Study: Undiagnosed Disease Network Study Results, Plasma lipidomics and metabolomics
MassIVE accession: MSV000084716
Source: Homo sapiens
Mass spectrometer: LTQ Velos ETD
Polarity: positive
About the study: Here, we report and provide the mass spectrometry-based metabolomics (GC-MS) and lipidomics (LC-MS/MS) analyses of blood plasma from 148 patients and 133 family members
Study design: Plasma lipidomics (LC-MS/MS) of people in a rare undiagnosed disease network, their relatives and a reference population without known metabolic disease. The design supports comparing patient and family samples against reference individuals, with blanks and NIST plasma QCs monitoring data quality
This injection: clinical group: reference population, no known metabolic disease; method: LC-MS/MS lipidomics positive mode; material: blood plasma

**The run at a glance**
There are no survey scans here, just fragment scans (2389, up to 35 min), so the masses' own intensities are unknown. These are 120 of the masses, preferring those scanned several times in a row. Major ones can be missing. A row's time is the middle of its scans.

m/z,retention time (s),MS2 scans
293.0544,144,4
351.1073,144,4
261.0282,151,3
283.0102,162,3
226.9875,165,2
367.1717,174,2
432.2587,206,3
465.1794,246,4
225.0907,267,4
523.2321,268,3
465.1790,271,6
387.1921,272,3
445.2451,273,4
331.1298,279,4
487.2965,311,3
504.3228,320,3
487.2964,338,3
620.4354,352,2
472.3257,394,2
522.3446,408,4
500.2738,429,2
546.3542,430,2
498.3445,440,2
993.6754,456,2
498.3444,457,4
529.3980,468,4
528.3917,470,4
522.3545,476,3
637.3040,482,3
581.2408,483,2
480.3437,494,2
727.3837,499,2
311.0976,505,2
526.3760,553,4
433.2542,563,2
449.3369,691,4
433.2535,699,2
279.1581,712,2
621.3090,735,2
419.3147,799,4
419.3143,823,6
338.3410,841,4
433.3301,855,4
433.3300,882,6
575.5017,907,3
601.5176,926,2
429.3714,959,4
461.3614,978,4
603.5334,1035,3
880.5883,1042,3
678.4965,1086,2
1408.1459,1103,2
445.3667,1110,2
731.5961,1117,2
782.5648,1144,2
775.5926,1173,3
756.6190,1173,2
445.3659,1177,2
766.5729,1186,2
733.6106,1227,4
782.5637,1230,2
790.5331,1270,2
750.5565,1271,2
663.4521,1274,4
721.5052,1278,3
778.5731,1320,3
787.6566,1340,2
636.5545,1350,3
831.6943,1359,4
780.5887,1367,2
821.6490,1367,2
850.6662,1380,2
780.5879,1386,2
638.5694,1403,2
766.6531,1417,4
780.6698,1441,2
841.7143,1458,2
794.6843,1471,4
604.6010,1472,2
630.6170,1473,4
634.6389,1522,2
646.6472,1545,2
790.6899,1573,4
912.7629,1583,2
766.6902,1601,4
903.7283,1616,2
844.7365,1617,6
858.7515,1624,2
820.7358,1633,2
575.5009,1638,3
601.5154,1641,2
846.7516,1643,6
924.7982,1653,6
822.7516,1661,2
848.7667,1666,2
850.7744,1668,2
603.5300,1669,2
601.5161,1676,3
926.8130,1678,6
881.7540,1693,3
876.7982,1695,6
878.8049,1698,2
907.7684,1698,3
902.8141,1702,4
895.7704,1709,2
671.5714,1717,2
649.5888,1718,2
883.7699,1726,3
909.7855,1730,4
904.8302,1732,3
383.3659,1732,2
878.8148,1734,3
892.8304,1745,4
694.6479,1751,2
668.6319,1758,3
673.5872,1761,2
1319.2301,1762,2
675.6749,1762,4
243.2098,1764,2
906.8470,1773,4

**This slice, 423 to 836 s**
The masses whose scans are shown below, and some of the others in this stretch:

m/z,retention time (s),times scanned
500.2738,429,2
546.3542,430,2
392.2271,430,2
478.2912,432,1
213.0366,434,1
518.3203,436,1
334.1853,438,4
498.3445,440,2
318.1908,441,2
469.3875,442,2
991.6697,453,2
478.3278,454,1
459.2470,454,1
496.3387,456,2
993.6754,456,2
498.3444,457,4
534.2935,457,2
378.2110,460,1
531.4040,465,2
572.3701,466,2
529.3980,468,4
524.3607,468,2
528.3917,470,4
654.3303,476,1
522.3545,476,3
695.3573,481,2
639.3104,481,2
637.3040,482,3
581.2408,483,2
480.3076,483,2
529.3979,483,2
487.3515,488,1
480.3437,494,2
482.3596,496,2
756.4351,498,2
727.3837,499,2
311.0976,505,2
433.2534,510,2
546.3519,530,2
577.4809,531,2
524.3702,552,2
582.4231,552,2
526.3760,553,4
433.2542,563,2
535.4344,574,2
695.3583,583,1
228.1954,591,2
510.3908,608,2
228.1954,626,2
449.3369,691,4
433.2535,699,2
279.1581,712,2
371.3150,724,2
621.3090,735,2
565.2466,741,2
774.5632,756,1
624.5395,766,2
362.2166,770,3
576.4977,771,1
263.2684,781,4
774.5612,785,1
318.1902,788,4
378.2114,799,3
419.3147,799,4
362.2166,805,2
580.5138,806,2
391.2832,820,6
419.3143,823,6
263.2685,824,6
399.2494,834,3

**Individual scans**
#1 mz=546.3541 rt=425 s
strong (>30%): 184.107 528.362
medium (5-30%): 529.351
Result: Best ion formula, uncertain: C28H53NO7P+. A better scan would help confirm this. Much of the strong signal is not assigned to this ion.

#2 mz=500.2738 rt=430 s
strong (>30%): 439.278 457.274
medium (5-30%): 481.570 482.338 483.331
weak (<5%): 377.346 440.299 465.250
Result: Ion formula C23H44NNaO7P+; adduct and structure open. A better scan would help confirm this.

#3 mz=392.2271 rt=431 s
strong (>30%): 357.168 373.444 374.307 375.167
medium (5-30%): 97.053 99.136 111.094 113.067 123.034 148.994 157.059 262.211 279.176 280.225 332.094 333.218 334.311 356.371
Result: Best ion formula, uncertain: C18H34NO8+. A better scan would help confirm this.

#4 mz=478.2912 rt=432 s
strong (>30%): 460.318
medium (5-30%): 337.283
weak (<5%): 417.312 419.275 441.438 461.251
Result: Ion formula C23H45NO7P+; adduct and structure open. A better scan would help confirm this.

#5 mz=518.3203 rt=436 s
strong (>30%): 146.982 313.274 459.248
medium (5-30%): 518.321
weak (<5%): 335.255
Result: Tentatively the lipid LPC 16:0 (C24H50NO7P, [M+Na]+). Confidence 0.64.
Peak formulas, by exact mass:
  m/z 146.982 C2H5NaO4P+
  m/z 313.274 C19H37O3+
  m/z 459.248 C21H41NaO7P+ (loss of C3H9N)
  m/z 518.321 C24H50NNaO7P+ precursor

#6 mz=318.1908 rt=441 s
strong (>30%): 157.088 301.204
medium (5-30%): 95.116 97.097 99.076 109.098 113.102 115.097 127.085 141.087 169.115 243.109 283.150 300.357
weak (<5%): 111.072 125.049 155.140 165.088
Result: Ion formula C15H28NO6+; adduct and structure open. A better scan would help confirm this.

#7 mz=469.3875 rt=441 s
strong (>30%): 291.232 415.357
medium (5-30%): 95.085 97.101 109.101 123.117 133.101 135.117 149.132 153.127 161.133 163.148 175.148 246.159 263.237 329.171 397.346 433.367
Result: Ion C28H53O5+, likely [M+H]+ of C28H52O5; structure open. Confidence 0.71.
Peak formulas, by exact mass:
  m/z 95.085 C7H11+
  m/z 97.101 C7H13+
  m/z 109.101 C8H13+
  m/z 123.117 C9H15+
  m/z 133.101 C10H13+
  m/z 135.117 C10H15+
  m/z 149.132 C11H17+
  m/z 153.127 C10H17O+
  m/z 161.133 C12H17+
  m/z 163.148 C12H19+
  m/z 175.148 C13H19+
  m/z 263.237 C18H31O+
  m/z 397.346 C28H45O+
  m/z 415.357 C28H47O2+ (loss of 3 H2O)
  m/z 433.367 C28H49O3+ (loss of 2 H2O)

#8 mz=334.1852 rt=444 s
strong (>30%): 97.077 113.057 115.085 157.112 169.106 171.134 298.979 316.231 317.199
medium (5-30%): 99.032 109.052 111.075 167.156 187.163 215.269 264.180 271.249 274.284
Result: Ion formula C15H28NO7+; adduct and structure open. A better scan would help confirm this.

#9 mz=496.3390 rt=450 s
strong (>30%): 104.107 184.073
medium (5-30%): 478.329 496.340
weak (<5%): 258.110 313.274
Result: lysophosphatidylcholine; LPC 16:0; C24H50NO7P; [M+H]+.
Peak formulas, by exact mass:
  m/z 104.107 C5H14NO+
  m/z 184.073 C5H15NO4P+
  m/z 313.274 C19H37O3+
  m/z 478.329 C24H49NO6P+ (loss of H2O)
  m/z 496.340 C24H51NO7P+ precursor

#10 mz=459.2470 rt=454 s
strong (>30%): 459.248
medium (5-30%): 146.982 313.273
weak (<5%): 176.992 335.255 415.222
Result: [M+Na]+ of C21H41O7P; a weak lead is C=COP(=O)(O)OCC(O)COC(=O)CCCCCCCCCCCCCCC or something close to it. Confidence 0.51. Likely class: Glycerophospholipids.
Peak formulas, by exact mass:
  m/z 146.982 C2H5NaO4P+
  m/z 313.273 C19H37O3+
  m/z 415.222 C19H37NaO6P+ (loss of C2H4O)
  m/z 459.248 C21H41NaO7P+ precursor
Possible structures for C21H41O7P [M+Na]+ (probability):
  C=COP(=O)(O)OCC(O)COC(=O)CCCCCCCCCCCCCCC 0.25
  CCCCCCCCCCCCCCCC(=O)OCC(O)COP1(=O)OCCO1 (in silico) 0.10
  none of these 0.65

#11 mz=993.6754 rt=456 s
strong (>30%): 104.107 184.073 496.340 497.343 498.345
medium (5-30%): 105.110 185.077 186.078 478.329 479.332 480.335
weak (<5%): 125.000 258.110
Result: Best ion formula, uncertain: C48H101N2O14P2+. The selected precursor is its M+2 isotope peak. Confidence 0.71.

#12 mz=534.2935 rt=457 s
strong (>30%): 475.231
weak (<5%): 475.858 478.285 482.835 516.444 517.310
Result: Appears at about the same time as scan 9, and the two masses fit one molecule, C24H50NO7P, as [M+H]+ there and [M+K]+ here. The ion is then C24H50KNO7P+.

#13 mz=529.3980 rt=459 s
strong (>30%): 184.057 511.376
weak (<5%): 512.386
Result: Best ion formula, uncertain: C32H53N2O4+. Much of the strong signal is not assigned to this ion.

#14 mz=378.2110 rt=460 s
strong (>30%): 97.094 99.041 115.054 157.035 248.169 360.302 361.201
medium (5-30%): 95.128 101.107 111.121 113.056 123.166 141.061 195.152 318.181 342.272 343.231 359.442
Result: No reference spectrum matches. Formula: undetermined. By mass alone: 115.054 C9H7+, 101.107 C5H13N2+.

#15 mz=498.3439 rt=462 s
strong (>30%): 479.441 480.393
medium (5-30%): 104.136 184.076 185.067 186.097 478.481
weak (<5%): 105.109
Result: Best ion formula, uncertain: C24H51NO7P+. The selected precursor is its M+2 isotope peak.

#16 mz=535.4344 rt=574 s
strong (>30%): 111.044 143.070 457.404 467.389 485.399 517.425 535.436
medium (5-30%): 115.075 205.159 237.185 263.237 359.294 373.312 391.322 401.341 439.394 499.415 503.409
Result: Best ion formula, uncertain: C33H59O5+. Confidence 0.75.
Peak formulas, by exact mass:
  m/z 111.044 C6H7O2+
  m/z 115.075 C6H11O2+
  m/z 143.070 C7H11O3+
  m/z 205.159 C14H21O+
  m/z 237.185 C15H25O2+
  m/z 263.237 C18H31O+
  m/z 359.294 C24H39O2+
  m/z 401.341 C27H45O2+
  m/z 439.394 C31H51O+
  m/z 457.404 C31H53O2+ (loss of C2H6O3)
  m/z 467.389 C32H51O2+
  m/z 485.399 C32H53O3+
  m/z 499.415 C33H55O3+ (loss of 2 H2O)
  m/z 503.409 C32H55O4+ (loss of CH4O)
  m/z 517.425 C33H57O4+ (loss of H2O)
  m/z 535.436 C33H59O5+ precursor

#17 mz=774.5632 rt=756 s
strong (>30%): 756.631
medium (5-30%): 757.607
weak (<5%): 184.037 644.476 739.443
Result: Best ion formula, uncertain: C42H81NO9P+. Much of the strong signal is not assigned to this ion.

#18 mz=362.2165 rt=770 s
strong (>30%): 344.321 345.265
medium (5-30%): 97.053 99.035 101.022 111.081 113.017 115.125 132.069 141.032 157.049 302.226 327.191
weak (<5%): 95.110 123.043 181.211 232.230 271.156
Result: Ion formula C17H32NO7+; adduct and structure open. A better scan would help confirm this.

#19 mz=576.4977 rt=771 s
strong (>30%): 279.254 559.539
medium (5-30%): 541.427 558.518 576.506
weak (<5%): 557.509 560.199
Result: Best ion formula, uncertain: C36H66NO4+. A better scan would help confirm this. Much of the strong signal is not assigned to this ion.

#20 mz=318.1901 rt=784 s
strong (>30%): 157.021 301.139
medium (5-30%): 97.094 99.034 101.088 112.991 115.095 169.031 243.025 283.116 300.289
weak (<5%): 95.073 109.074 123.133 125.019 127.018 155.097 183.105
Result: Ion formula C15H28NO6+; adduct and structure open. A better scan would help confirm this. Much of the strong signal is not assigned to this ion.

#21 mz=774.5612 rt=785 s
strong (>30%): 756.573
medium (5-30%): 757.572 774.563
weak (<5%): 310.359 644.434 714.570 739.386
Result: Best ion formula, uncertain: C42H81NO9P+. A better scan would help confirm this. Much of the strong signal is not assigned to this ion.

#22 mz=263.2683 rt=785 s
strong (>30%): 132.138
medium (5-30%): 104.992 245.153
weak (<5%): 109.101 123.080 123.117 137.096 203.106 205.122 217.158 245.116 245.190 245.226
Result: Best ion formula, uncertain: C14H35N2O2+. Confidence 0.74.
Peak formulas, by exact mass:
  m/z 132.138 C7H18NO+

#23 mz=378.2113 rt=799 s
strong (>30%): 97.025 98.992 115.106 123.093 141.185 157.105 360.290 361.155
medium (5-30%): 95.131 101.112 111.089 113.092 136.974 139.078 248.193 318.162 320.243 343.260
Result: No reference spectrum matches. Formula: undetermined.

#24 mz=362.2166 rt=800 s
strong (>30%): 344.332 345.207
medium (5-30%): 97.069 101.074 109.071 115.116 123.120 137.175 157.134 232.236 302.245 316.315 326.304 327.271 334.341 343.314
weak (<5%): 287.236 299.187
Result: Ion formula C17H32NO7+; adduct and structure open. A better scan would help confirm this.

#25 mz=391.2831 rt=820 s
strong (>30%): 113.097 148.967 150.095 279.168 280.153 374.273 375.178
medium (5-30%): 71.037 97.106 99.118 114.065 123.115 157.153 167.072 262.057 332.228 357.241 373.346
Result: Best ion formula, uncertain: C24H39O4+. Much of the strong signal is not assigned to this ion.

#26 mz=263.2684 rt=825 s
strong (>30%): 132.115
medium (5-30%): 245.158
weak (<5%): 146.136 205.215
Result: Best ion formula, uncertain: C14H35N2O2+. A better scan would help confirm this.

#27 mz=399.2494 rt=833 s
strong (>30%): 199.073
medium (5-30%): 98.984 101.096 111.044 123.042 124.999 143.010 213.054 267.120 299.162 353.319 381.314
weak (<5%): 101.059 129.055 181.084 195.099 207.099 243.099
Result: [M+H]+ of C18H39O7P, probably Tri(butoxyethyl)phosphate, CCCCOCCOP(=O)(OCCOCCCC)OCCOCCCC. Confidence 0.89. Likely class: Organic phosphoric acids and derivatives.
Peak formulas, by exact mass:
  m/z 98.984 H4O4P+
  m/z 101.096 C6H13O+ from *CCOCCCC
  m/z 111.044 C6H7O2+
  m/z 124.999 C2H6O4P+
  m/z 129.055 C6H9O3+
  m/z 143.010 C2H8O5P+
  m/z 199.073 C6H16O5P+
  m/z 299.162 C12H28O6P+ from *OP(=O)(OCCOCCCC)OCCOCCCC
Possible structures for C18H39O7P [M+H]+ (probability):
  Tri(butoxyethyl)phosphate, CCCCOCCOP(=O)(OCCOCCCC)OCCOCCCC 0.89
  none of these 0.11

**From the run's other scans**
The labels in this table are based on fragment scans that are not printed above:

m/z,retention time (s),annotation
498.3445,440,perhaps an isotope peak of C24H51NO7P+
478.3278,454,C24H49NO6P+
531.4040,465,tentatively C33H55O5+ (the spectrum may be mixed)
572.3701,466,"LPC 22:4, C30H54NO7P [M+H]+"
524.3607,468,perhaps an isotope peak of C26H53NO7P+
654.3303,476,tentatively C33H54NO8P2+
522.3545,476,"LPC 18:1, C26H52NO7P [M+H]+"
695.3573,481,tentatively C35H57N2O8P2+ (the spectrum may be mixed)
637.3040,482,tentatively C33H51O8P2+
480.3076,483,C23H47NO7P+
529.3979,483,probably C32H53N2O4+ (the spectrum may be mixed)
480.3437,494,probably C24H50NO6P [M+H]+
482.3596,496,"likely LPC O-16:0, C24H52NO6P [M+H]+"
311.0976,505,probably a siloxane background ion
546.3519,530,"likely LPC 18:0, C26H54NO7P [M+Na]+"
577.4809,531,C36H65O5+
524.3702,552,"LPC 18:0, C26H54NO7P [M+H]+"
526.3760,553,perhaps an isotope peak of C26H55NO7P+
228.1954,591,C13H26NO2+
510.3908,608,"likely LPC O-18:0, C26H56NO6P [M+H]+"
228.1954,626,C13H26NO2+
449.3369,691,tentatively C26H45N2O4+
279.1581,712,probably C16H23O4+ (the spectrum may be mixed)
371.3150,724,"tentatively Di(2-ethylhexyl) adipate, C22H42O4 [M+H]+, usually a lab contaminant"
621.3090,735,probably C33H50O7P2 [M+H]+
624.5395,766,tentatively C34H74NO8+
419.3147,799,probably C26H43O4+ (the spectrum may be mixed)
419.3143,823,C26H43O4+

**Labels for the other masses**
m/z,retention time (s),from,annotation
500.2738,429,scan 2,probably C23H44NNaO7P+
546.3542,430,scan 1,tentatively C28H53NO7P+ (the spectrum may be mixed)
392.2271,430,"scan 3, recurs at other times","tentatively C18H34NO8+ (perhaps background, or a peak's tail)"
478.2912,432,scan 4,probably C23H45NO7P+
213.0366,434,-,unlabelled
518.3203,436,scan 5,"tentatively LPC 16:0, C24H50NO7P [M+Na]+"
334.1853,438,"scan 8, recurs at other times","probably C15H28NO7+ (perhaps background, or a peak's tail)"
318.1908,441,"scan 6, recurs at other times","probably C15H28NO6+ (perhaps background, or a peak's tail)"
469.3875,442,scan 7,probably C28H52O5 [M+H]+
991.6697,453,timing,probably [2M+H]+ of the molecule that gives 496.3387 (LPC 16:0)
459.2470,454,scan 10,"tentatively C=COP(=O)(O)OCC(O)COC(=O)CCCCCCCCCCCCCCC or an isomer, C21H41O7P [M+Na]+"
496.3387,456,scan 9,"LPC 16:0, C24H50NO7P [M+H]+"
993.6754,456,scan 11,perhaps an isotope peak of C48H101N2O14P2+
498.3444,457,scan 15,perhaps an isotope peak of C24H51NO7P+
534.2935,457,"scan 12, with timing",probably [M+K]+ of the molecule that gives 496.3387 (LPC 16:0)
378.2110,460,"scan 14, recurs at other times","unlabelled (perhaps background, or a peak's tail)"
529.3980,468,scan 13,tentatively C32H53N2O4+ (the spectrum may be mixed)
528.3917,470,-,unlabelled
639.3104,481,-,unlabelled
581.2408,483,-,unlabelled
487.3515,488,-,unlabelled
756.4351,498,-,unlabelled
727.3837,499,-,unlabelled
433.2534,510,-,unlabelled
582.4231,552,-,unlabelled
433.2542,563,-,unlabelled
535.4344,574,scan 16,tentatively C33H59O5+
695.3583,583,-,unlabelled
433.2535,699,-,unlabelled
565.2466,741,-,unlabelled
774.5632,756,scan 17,tentatively C42H81NO9P+ (the spectrum may be mixed)
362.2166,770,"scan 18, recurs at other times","probably C17H32NO7+ (perhaps background, or a peak's tail)"
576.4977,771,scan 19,tentatively C36H66NO4+ (the spectrum may be mixed)
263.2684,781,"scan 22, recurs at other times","tentatively C14H35N2O2+ (perhaps background, or a peak's tail)"
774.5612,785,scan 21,tentatively C42H81NO9P+ (the spectrum may be mixed)
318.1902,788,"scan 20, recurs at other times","probably C15H28NO6+ (the spectrum may be mixed) (perhaps background, or a peak's tail)"
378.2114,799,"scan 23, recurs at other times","unlabelled (perhaps background, or a peak's tail)"
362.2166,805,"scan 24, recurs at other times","probably C17H32NO7+ (perhaps background, or a peak's tail)"
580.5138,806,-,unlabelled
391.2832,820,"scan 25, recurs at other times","tentatively C24H39O4+ (the spectrum may be mixed) (perhaps background, or a peak's tail)"
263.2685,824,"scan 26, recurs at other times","tentatively C14H35N2O2+ (perhaps background, or a peak's tail)"
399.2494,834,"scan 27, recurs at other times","likely Tri(butoxyethyl)phosphate, C18H39O7P [M+H]+, usually a lab contaminant (perhaps background, or a peak's tail)"

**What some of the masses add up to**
- At 456 s, 3 masses probably come from one molecule, LPC 16:0 (C24H50NO7P): 496.3387 [M+H]+, 534.2935 [M+K]+ and 991.6697 [2M+H]+.